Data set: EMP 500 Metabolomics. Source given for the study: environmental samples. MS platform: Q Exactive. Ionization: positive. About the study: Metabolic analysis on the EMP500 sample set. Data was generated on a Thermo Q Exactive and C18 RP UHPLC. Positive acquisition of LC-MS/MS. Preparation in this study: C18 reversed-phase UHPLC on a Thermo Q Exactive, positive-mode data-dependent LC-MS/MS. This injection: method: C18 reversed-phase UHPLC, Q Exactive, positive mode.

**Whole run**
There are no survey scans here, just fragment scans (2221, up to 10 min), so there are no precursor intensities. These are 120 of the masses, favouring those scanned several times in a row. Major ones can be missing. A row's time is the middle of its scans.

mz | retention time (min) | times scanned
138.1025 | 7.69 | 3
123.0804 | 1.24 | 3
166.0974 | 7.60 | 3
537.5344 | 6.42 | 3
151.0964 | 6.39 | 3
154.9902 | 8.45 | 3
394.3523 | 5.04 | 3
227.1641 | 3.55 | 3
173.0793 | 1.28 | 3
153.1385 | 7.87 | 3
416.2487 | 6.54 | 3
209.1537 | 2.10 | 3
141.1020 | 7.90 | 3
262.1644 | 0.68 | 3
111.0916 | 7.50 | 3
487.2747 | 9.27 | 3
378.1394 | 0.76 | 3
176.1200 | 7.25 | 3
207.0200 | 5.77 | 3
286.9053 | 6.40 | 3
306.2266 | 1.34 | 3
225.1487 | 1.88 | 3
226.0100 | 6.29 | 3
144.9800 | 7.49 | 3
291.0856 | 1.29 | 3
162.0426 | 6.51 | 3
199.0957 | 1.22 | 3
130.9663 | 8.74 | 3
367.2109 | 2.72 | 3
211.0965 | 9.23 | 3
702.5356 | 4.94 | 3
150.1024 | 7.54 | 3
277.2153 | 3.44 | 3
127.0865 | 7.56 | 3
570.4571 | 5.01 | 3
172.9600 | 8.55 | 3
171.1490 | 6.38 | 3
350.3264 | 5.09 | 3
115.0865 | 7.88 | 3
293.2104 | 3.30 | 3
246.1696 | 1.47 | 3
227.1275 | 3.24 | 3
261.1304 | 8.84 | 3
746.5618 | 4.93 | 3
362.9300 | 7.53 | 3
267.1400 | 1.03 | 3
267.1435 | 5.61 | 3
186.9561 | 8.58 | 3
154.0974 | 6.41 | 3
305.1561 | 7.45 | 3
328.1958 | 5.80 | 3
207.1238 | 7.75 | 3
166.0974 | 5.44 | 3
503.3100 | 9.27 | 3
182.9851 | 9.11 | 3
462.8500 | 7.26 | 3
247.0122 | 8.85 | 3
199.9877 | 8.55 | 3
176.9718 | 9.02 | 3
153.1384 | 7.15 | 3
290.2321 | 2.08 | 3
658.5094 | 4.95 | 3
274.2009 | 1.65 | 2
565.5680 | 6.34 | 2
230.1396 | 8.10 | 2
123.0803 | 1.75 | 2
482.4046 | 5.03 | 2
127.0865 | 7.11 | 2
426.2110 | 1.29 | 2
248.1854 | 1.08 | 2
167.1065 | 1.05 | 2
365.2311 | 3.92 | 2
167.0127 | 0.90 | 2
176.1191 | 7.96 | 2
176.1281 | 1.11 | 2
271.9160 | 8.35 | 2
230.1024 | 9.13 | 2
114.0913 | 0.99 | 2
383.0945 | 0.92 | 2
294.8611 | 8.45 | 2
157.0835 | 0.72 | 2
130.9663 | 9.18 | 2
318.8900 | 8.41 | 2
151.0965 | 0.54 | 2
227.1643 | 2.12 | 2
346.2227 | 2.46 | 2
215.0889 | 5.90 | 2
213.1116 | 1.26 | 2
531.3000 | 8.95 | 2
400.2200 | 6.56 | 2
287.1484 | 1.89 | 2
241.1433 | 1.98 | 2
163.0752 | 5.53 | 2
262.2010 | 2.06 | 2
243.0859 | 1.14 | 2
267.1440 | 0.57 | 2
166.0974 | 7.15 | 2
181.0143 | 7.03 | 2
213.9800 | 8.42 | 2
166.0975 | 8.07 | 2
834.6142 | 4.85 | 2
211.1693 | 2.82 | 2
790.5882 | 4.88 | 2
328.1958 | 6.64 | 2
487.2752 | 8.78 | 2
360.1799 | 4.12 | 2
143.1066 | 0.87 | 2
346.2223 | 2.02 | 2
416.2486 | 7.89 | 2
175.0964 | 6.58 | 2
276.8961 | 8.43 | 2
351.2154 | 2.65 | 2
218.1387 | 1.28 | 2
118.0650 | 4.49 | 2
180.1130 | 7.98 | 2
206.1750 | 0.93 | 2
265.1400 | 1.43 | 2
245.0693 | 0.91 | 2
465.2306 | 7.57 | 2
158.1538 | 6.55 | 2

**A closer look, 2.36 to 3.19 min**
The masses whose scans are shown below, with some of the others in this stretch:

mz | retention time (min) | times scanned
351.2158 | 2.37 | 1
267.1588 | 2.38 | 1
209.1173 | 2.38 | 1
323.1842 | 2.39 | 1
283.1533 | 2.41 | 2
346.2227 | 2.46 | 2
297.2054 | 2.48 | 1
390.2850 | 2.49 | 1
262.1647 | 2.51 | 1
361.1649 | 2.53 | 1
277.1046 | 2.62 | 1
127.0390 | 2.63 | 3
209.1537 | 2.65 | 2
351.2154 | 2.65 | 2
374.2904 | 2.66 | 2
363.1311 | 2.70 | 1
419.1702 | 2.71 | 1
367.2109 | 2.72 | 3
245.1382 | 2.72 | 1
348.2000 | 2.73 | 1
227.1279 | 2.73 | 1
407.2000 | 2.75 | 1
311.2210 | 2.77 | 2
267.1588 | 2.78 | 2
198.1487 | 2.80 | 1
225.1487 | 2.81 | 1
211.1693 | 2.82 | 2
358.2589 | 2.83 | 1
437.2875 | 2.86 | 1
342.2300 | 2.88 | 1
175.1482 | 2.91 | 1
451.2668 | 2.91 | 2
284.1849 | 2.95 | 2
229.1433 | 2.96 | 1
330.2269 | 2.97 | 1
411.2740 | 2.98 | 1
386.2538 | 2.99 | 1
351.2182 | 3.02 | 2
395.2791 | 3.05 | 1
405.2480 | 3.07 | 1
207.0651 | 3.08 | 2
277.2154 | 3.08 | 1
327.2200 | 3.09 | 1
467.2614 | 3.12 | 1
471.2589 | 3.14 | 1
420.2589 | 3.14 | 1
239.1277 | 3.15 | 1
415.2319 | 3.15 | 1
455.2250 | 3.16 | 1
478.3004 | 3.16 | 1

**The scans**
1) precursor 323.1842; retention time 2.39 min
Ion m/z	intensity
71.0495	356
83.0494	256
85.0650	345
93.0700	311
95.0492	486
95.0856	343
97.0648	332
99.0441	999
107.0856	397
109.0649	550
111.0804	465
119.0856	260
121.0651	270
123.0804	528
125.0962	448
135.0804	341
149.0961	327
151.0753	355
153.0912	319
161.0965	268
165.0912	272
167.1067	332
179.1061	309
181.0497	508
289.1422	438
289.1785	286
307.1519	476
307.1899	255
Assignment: The ion is C18H27O5+. This ion alone may not settle the call. Confidence 0.93.
Assigned peaks:
- 71.0495 C4H7O+
- 83.0494 C5H7O+
- 85.0650 C5H9O+
- 93.0700 C7H9+
- 95.0492 C6H7O+
- 95.0856 C7H11+
- 97.0648 C6H9O+
- 99.0441 C5H7O2+
- 107.0856 C8H11+
- 109.0649 C7H9O+
- 111.0804 C7H11O+
- 119.0856 C9H11+
- 121.0651 C8H9O+
- 123.0804 C8H11O+
- 125.0962 C8H13O+
- 135.0804 C9H11O+
- 149.0961 C10H13O+
- 151.0753 C9H11O2+
- 153.0912 C9H13O2+
- 161.0965 C11H13O+
- 165.0912 C10H13O2+
- 167.1067 C10H15O2+
- 179.1061 C11H15O2+
- 181.0497 C9H9O4+
- 289.1422 C17H21O4+

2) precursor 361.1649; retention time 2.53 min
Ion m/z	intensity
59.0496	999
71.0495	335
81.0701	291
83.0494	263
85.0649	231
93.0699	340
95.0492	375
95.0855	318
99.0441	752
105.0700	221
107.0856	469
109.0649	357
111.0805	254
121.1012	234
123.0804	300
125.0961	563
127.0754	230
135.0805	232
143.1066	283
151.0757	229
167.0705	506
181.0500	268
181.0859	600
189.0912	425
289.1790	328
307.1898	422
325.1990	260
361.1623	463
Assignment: The ion is C20H25O6+. This scan alone may not settle the call. Confidence 0.95.
Assigned peaks:
- 59.0496 C3H7O+
- 71.0495 C4H7O+
- 81.0701 C6H9+
- 83.0494 C5H7O+
- 85.0649 C5H9O+
- 93.0699 C7H9+
- 95.0492 C6H7O+
- 95.0855 C7H11+
- 99.0441 C5H7O2+
- 105.0700 C8H9+
- 107.0856 C8H11+
- 109.0649 C7H9O+
- 111.0805 C7H11O+
- 121.1012 C9H13+
- 123.0804 C8H11O+
- 125.0961 C8H13O+
- 127.0754 C7H11O2+
- 135.0805 C9H11O+
- 143.1066 C8H15O2+
- 151.0757 C9H11O2+
- 167.0705 C9H11O3+
- 181.0500 C9H9O4+
- 181.0859 C10H13O3+
- 189.0912 C12H13O2+
- 289.1790 C18H25O3+
- 361.1623 C20H25O6+ (precursor)

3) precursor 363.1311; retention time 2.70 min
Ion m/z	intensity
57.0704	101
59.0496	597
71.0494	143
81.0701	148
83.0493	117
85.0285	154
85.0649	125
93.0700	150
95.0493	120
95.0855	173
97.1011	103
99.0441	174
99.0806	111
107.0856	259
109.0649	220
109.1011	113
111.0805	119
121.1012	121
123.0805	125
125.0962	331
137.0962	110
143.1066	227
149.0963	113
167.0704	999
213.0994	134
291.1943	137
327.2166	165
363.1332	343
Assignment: Tentative composition C19H20N2NaO4+. This ion alone may not settle the call. Confidence 0.69.
Assigned peaks:
- 57.0704 C4H9+
- 59.0496 C3H7O+
- 71.0494 C4H7O+
- 81.0701 C6H9+
- 83.0493 C5H7O+
- 85.0285 C4H5O2+
- 85.0649 C5H9O+
- 93.0700 C7H9+
- 95.0493 C6H7O+
- 95.0855 C7H11+
- 97.1011 C7H13+
- 99.0441 C5H7O2+
- 99.0806 C6H11O+
- 107.0856 C8H11+
- 109.0649 C7H9O+
- 109.1011 C8H13+
- 111.0805 C7H11O+
- 121.1012 C9H13+
- 123.0805 C8H11O+
- 125.0962 C8H13O+
- 137.0962 C9H13O+
- 143.1066 C8H15O2+
- 149.0963 C10H13O+
- 167.0704 C9H11O3+
- 213.0994 C11H14N2NaO+
- 363.1332 C19H20N2NaO4+ (precursor)

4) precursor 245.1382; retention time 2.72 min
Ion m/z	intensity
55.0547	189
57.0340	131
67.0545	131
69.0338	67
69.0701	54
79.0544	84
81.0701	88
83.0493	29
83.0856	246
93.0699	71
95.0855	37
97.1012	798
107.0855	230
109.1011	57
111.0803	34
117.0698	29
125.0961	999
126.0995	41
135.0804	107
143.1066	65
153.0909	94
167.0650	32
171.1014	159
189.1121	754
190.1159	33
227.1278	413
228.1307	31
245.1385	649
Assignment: The ion is C12H21O5+. Confidence 1.00.
Assigned peaks:
- 55.0547 C4H7+
- 57.0340 C3H5O+
- 67.0545 C5H7+
- 69.0338 C4H5O+
- 69.0701 C5H9+
- 79.0544 C6H7+
- 81.0701 C6H9+
- 83.0856 C6H11+
- 93.0699 C7H9+
- 97.1012 C7H13+
- 107.0855 C8H11+
- 109.1011 C8H13+
- 125.0961 C8H13O+
- 135.0804 C9H11O+
- 143.1066 C8H15O2+
- 153.0909 C9H13O2+
- 171.1014 C9H15O3+
- 189.1121 C9H17O4+
- 227.1278 C12H19O4+
- 245.1385 C12H21O5+ (precursor)

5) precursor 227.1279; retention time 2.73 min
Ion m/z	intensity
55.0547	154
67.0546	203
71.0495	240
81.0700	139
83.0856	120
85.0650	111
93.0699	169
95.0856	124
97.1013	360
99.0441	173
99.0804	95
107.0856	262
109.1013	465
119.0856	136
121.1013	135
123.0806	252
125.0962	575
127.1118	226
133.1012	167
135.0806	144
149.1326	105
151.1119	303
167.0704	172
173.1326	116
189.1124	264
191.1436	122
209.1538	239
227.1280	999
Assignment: The ion is C12H19O4+. Confidence 1.00.
Assigned peaks:
- 55.0547 C4H7+
- 67.0546 C5H7+
- 71.0495 C4H7O+
- 81.0700 C6H9+
- 83.0856 C6H11+
- 85.0650 C5H9O+
- 93.0699 C7H9+
- 95.0856 C7H11+
- 97.1013 C7H13+
- 99.0441 C5H7O2+
- 99.0804 C6H11O+
- 107.0856 C8H11+
- 109.1013 C8H13+
- 119.0856 C9H11+
- 121.1013 C9H13+
- 123.0806 C8H11O+
- 125.0962 C8H13O+
- 127.1118 C8H15O+
- 133.1012 C10H13+
- 135.0806 C9H11O+
- 149.1326 C11H17+
- 151.1119 C10H15O+
- 167.0704 C9H11O3+
- 189.1124 C9H17O4+
- 227.1280 C12H19O4+ (precursor)

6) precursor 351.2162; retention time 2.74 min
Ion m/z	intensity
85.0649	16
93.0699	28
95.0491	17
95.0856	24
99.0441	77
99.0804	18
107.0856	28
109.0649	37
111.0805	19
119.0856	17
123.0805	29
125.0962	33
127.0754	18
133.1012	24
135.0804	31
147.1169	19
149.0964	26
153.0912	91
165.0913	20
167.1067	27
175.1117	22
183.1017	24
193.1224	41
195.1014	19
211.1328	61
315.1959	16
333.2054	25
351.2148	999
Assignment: C20H31O5+; most likely C20H30O5 as [M+H]+. No structure assigned. Confidence 0.74.
Assigned peaks:
- 85.0649 C5H9O+
- 93.0699 C7H9+
- 95.0491 C6H7O+
- 95.0856 C7H11+
- 99.0441 C5H7O2+
- 99.0804 C6H11O+
- 107.0856 C8H11+
- 109.0649 C7H9O+
- 111.0805 C7H11O+
- 119.0856 C9H11+
- 123.0805 C8H11O+
- 125.0962 C8H13O+
- 127.0754 C7H11O2+
- 133.1012 C10H13+
- 135.0804 C9H11O+
- 147.1169 C11H15+
- 149.0964 C10H13O+
- 153.0912 C9H13O2+
- 165.0913 C10H13O2+
- 167.1067 C10H15O2+
- 175.1117 C12H15O+
- 183.1017 C10H15O3+
- 193.1224 C12H17O2+
- 195.1014 C11H15O3+
- 211.1328 C12H19O3+
- 315.1959 C20H27O3+
- 333.2054 C20H29O4+
- 351.2148 C20H31O5+ (precursor)

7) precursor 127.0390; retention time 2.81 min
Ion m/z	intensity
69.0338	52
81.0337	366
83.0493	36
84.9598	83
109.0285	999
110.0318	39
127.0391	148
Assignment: The ion is C6H7O3+. Confidence 1.00.
Assigned peaks:
- 69.0338 C4H5O+
- 81.0337 C5H5O+
- 109.0285 C6H5O2+
- 127.0391 C6H7O3+ (precursor)

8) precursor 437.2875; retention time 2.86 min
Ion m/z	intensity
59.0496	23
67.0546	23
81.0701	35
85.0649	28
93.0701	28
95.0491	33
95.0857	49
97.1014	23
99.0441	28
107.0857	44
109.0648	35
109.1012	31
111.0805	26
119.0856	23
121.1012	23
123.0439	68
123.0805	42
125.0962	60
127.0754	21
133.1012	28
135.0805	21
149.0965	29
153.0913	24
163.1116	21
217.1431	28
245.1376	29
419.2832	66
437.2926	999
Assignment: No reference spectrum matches. No confident formula. Fragments with one fitting formula: 149.0965 C10H13O+, 133.1012 C10H13+, 121.1012 C9H13+, 119.0856 C9H11+, 109.1012 C8H13+, 107.0857 C8H11+, 97.1014 C7H13+, 95.0857 C7H11+, 93.0701 C7H9+, 85.0649 C5H9O+, 81.0701 C6H9+, 67.0546 C5H7+, 59.0496 C3H7O+.

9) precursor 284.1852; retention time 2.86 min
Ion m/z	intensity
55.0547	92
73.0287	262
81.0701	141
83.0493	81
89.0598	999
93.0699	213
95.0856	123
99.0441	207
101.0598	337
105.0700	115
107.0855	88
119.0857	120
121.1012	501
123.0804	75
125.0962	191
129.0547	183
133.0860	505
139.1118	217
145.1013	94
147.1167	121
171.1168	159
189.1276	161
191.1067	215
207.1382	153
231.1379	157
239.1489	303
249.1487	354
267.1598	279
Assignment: The ion is C15H26NO4+. Confidence 1.00.
Assigned peaks:
- 55.0547 C4H7+
- 73.0287 C3H5O2+
- 81.0701 C6H9+
- 83.0493 C5H7O+
- 93.0699 C7H9+
- 95.0856 C7H11+
- 99.0441 C5H7O2+
- 101.0598 C5H9O2+
- 105.0700 C8H9+
- 107.0855 C8H11+
- 119.0857 C9H11+
- 121.1012 C9H13+
- 123.0804 C8H11O+
- 125.0962 C8H13O+
- 129.0547 C6H9O3+
- 139.1118 C9H15O+
- 145.1013 C11H13+
- 147.1167 C11H15+
- 171.1168 C13H15+
- 189.1276 C13H17O+
- 191.1067 C12H15O2+
- 207.1382 C13H19O2+
- 231.1379 C15H19O2+
- 249.1487 C15H21O3+
- 267.1598 C15H23O4+

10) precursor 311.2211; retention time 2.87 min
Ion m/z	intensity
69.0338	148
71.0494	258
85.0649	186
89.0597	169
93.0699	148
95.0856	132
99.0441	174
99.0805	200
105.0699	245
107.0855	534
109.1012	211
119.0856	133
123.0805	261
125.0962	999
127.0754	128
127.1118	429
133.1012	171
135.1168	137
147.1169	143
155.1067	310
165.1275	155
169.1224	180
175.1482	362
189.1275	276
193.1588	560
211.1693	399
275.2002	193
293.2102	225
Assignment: The ion is C18H31O4+. Confidence 1.00.
Assigned peaks:
- 69.0338 C4H5O+
- 71.0494 C4H7O+
- 85.0649 C5H9O+
- 93.0699 C7H9+
- 95.0856 C7H11+
- 99.0441 C5H7O2+
- 99.0805 C6H11O+
- 105.0699 C8H9+
- 107.0855 C8H11+
- 109.1012 C8H13+
- 119.0856 C9H11+
- 123.0805 C8H11O+
- 125.0962 C8H13O+
- 127.0754 C7H11O2+
- 127.1118 C8H15O+
- 133.1012 C10H13+
- 135.1168 C10H15+
- 147.1169 C11H15+
- 155.1067 C9H15O2+
- 165.1275 C11H17O+
- 169.1224 C10H17O2+
- 175.1482 C13H19+
- 193.1588 C13H21O+
- 211.1693 C13H23O2+
- 275.2002 C18H27O2+
- 293.2102 C18H29O3+

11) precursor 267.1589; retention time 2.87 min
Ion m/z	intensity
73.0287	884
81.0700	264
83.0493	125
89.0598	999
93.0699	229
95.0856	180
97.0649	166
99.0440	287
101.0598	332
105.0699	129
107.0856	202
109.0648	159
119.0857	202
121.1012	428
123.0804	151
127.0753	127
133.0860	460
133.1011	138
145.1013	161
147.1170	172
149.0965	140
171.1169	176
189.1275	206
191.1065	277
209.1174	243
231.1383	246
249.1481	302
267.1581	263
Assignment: Tentative composition C15H23O4+. Confidence 0.81.
Assigned peaks:
- 73.0287 C3H5O2+
- 81.0700 C6H9+
- 83.0493 C5H7O+
- 93.0699 C7H9+
- 95.0856 C7H11+
- 97.0649 C6H9O+
- 99.0440 C5H7O2+
- 101.0598 C5H9O2+
- 105.0699 C8H9+
- 107.0856 C8H11+
- 109.0648 C7H9O+
- 119.0857 C9H11+
- 121.1012 C9H13+
- 123.0804 C8H11O+
- 127.0753 C7H11O2+
- 133.1011 C10H13+
- 145.1013 C11H13+
- 147.1170 C11H15+
- 149.0965 C10H13O+
- 171.1169 C13H15+
- 189.1275 C13H17O+
- 191.1065 C12H15O2+
- 209.1174 C12H17O3+
- 231.1383 C15H19O2+
- 249.1481 C15H21O3+
- 267.1581 C15H23O4+ (precursor)

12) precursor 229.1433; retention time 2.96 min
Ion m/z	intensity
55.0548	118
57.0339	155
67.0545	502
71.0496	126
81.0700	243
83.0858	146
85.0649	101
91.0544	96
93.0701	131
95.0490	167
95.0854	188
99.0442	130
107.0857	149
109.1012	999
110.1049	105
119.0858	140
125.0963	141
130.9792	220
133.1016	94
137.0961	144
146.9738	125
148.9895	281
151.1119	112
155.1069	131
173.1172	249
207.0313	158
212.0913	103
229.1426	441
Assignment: C12H21O4+; most likely C12H20O4 as [M+H]+. No structure assigned. Confidence 0.93.
Assigned peaks:
- 55.0548 C4H7+
- 57.0339 C3H5O+
- 67.0545 C5H7+
- 71.0496 C4H7O+
- 81.0700 C6H9+
- 83.0858 C6H11+
- 85.0649 C5H9O+
- 91.0544 C7H7+
- 93.0701 C7H9+
- 95.0490 C6H7O+
- 95.0854 C7H11+
- 99.0442 C5H7O2+
- 107.0857 C8H11+
- 109.1012 C8H13+
- 119.0858 C9H11+
- 125.0963 C8H13O+
- 133.1016 C10H13+
- 137.0961 C9H13O+
- 151.1119 C10H15O+
- 155.1069 C9H15O2+
- 173.1172 C9H17O3+
- 229.1426 C12H21O4+ (precursor)

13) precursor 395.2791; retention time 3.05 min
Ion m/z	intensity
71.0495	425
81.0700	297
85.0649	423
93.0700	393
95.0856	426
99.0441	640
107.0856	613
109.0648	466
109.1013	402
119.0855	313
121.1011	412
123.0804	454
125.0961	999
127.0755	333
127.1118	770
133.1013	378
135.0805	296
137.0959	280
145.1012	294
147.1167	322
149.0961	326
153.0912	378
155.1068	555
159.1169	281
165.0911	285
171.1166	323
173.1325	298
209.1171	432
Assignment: The ion is C23H39O5+. Confidence 0.98.
Assigned peaks:
- 71.0495 C4H7O+
- 81.0700 C6H9+
- 85.0649 C5H9O+
- 93.0700 C7H9+
- 95.0856 C7H11+
- 99.0441 C5H7O2+
- 107.0856 C8H11+
- 109.0648 C7H9O+
- 109.1013 C8H13+
- 119.0855 C9H11+
- 121.1011 C9H13+
- 123.0804 C8H11O+
- 125.0961 C8H13O+
- 127.0755 C7H11O2+
- 127.1118 C8H15O+
- 133.1013 C10H13+
- 135.0805 C9H11O+
- 137.0959 C9H13O+
- 145.1012 C11H13+
- 147.1167 C11H15+
- 149.0961 C10H13O+
- 153.0912 C9H13O2+
- 155.1068 C9H15O2+
- 159.1169 C12H15+
- 165.0911 C10H13O2+
- 171.1166 C13H15+
- 173.1325 C13H17+
- 209.1171 C12H17O3+

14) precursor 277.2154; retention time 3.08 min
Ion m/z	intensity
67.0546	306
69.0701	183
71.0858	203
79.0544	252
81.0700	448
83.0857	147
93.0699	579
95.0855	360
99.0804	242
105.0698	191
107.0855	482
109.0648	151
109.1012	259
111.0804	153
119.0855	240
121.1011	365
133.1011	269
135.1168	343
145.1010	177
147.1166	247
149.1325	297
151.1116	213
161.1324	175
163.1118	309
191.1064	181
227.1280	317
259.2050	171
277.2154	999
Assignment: The ion is C18H29O2+. Confidence 1.00.
Assigned peaks:
- 67.0546 C5H7+
- 69.0701 C5H9+
- 71.0858 C5H11+
- 79.0544 C6H7+
- 81.0700 C6H9+
- 83.0857 C6H11+
- 93.0699 C7H9+
- 95.0855 C7H11+
- 99.0804 C6H11O+
- 105.0698 C8H9+
- 107.0855 C8H11+
- 109.0648 C7H9O+
- 109.1012 C8H13+
- 111.0804 C7H11O+
- 119.0855 C9H11+
- 121.1011 C9H13+
- 133.1011 C10H13+
- 135.1168 C10H15+
- 145.1010 C11H13+
- 147.1166 C11H15+
- 149.1325 C11H17+
- 151.1116 C10H15O+
- 161.1324 C12H17+
- 163.1118 C11H15O+
- 191.1064 C12H15O2+
- 259.2050 C18H27O+
- 277.2154 C18H29O2+ (precursor)

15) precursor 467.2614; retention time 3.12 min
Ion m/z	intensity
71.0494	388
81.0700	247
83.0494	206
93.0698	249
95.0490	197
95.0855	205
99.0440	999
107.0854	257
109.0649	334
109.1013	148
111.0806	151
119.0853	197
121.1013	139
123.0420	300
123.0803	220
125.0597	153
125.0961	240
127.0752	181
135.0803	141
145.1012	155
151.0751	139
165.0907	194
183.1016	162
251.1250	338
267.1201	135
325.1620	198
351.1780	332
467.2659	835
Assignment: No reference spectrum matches. No confident formula. Fragments with one fitting formula: 145.1012 C11H13+, 121.1013 C9H13+, 119.0853 C9H11+, 111.0806 C7H11O+, 109.1013 C8H13+, 107.0854 C8H11+, 95.0855 C7H11+, 93.0698 C7H9+, 83.0494 C5H7O+, 81.0700 C6H9+, 71.0494 C4H7O+.

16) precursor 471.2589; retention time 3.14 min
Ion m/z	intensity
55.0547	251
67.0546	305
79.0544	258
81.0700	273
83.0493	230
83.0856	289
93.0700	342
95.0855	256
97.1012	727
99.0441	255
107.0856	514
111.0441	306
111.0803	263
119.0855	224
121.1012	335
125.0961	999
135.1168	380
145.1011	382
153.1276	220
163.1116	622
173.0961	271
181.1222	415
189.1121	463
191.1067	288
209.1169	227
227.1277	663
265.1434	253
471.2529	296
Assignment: Tentative composition C24H39O9+. Confidence 0.88.
Assigned peaks:
- 55.0547 C4H7+
- 67.0546 C5H7+
- 79.0544 C6H7+
- 81.0700 C6H9+
- 83.0493 C5H7O+
- 83.0856 C6H11+
- 93.0700 C7H9+
- 95.0855 C7H11+
- 97.1012 C7H13+
- 99.0441 C5H7O2+
- 107.0856 C8H11+
- 111.0441 C6H7O2+
- 111.0803 C7H11O+
- 119.0855 C9H11+
- 121.1012 C9H13+
- 125.0961 C8H13O+
- 135.1168 C10H15+
- 145.1011 C11H13+
- 153.1276 C10H17O+
- 163.1116 C11H15O+
- 173.0961 C12H13O+
- 181.1222 C11H17O2+
- 189.1121 C9H17O4+
- 191.1067 C12H15O2+
- 209.1169 C12H17O3+
- 227.1277 C12H19O4+
- 265.1434 C15H21O4+

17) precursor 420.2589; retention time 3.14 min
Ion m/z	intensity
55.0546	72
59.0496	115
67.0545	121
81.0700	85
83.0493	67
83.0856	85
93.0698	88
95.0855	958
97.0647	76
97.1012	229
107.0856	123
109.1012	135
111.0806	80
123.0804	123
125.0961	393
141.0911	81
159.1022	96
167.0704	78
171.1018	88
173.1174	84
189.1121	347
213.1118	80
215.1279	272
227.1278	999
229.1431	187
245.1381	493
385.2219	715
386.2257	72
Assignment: Tentative composition C20H38NO8+.
Assigned peaks:
- 55.0546 C4H7+
- 59.0496 C3H7O+
- 67.0545 C5H7+
- 81.0700 C6H9+
- 83.0493 C5H7O+
- 83.0856 C6H11+
- 93.0698 C7H9+
- 95.0855 C7H11+
- 97.0647 C6H9O+
- 97.1012 C7H13+
- 107.0856 C8H11+
- 109.1012 C8H13+
- 111.0806 C7H11O+
- 123.0804 C8H11O+
- 125.0961 C8H13O+
- 141.0911 C8H13O2+
- 159.1022 C8H15O3+
- 167.0704 C9H11O3+
- 171.1018 C9H15O3+
- 173.1174 C9H17O3+
- 189.1121 C9H17O4+
- 213.1118 C11H17O4+
- 215.1279 C11H19O4+
- 227.1278 C12H19O4+
- 229.1431 C12H21O4+
- 245.1381 C12H21O5+
- 385.2219 C20H33O7+

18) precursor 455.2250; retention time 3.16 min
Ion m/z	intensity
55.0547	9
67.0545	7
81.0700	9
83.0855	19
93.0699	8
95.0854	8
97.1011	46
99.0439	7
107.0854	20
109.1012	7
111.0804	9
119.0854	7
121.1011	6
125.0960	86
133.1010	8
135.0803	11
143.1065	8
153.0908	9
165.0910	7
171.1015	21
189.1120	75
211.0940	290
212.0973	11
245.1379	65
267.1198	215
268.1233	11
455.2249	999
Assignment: Tentative composition C21H36NaO9+.
Assigned peaks:
- 83.0855 C6H11+
- 97.1011 C7H13+
- 107.0854 C8H11+
- 125.0960 C8H13O+
- 171.1015 C9H15O3+
- 189.1120 C9H17O4+
- 211.0940 C9H16NaO4+
- 245.1379 C12H21O5+
- 267.1198 C12H20NaO5+
- 455.2249 C21H36NaO9+ (precursor)

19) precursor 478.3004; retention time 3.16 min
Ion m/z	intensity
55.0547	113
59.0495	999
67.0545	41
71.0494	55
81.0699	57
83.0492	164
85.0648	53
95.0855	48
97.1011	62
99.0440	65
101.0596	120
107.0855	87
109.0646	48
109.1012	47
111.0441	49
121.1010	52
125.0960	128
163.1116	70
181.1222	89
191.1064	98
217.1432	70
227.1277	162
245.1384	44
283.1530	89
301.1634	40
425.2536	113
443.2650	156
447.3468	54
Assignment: C23H44NO9+; most likely C23H40O9 as [M+NH4]+. No structure assigned. Confidence 0.86.
Assigned peaks:
- 55.0547 C4H7+
- 59.0495 C3H7O+
- 67.0545 C5H7+
- 71.0494 C4H7O+
- 81.0699 C6H9+
- 83.0492 C5H7O+
- 85.0648 C5H9O+
- 95.0855 C7H11+
- 97.1011 C7H13+
- 99.0440 C5H7O2+
- 101.0596 C5H9O2+
- 107.0855 C8H11+
- 109.0646 C7H9O+
- 109.1012 C8H13+
- 111.0441 C6H7O2+
- 121.1010 C9H13+
- 125.0960 C8H13O+
- 163.1116 C11H15O+
- 181.1222 C11H17O2+
- 191.1064 C12H15O2+
- 217.1432 C11H21O4+
- 227.1277 C12H19O4+
- 245.1384 C12H21O5+
- 301.1634 C15H25O6+
- 425.2536 C23H37O7+
- 443.2650 C23H39O8+

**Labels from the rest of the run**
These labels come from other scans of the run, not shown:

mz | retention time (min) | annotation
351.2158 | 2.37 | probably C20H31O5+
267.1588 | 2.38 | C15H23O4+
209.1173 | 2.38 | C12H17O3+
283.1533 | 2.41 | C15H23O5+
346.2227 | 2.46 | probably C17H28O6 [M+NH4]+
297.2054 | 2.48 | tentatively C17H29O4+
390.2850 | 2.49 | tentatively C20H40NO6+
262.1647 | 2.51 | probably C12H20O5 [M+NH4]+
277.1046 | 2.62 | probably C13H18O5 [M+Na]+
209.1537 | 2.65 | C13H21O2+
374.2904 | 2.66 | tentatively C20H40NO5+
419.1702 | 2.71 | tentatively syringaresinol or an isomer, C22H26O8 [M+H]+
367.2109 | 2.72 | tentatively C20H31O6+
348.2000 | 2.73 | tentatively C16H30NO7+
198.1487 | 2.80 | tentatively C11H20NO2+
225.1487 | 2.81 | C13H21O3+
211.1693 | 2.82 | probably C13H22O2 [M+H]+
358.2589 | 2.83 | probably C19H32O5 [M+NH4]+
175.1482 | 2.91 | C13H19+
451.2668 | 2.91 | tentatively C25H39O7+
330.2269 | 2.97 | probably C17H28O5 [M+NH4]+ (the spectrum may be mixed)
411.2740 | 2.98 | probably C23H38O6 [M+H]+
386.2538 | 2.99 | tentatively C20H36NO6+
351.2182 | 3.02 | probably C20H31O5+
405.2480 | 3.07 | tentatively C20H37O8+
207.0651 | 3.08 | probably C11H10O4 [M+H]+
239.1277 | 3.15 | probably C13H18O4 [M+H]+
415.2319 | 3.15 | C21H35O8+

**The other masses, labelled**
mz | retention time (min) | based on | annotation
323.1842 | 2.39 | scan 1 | probably C18H27O5+
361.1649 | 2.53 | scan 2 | probably C20H25O6+
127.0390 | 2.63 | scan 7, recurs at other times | C6H7O3+ (perhaps background, or a peak's tail)
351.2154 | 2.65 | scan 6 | probably C20H30O5 [M+H]+
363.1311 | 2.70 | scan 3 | tentatively C19H20N2NaO4+
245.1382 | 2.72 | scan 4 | C12H21O5+
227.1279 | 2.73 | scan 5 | C12H19O4+
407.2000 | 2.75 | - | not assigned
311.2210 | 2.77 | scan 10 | C18H31O4+
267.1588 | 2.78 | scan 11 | tentatively C15H23O4+
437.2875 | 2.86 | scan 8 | not assigned
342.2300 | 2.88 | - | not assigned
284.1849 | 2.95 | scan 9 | C15H26NO4+
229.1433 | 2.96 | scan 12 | probably C12H20O4 [M+H]+
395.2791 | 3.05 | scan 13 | C23H39O5+
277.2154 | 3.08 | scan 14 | C18H29O2+
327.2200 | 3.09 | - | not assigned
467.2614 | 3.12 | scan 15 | not assigned
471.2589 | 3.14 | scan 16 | tentatively C24H39O9+
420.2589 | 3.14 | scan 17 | tentatively C20H38NO8+
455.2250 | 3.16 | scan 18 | tentatively C21H36NaO9+
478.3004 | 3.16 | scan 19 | probably C23H40O9 [M+NH4]+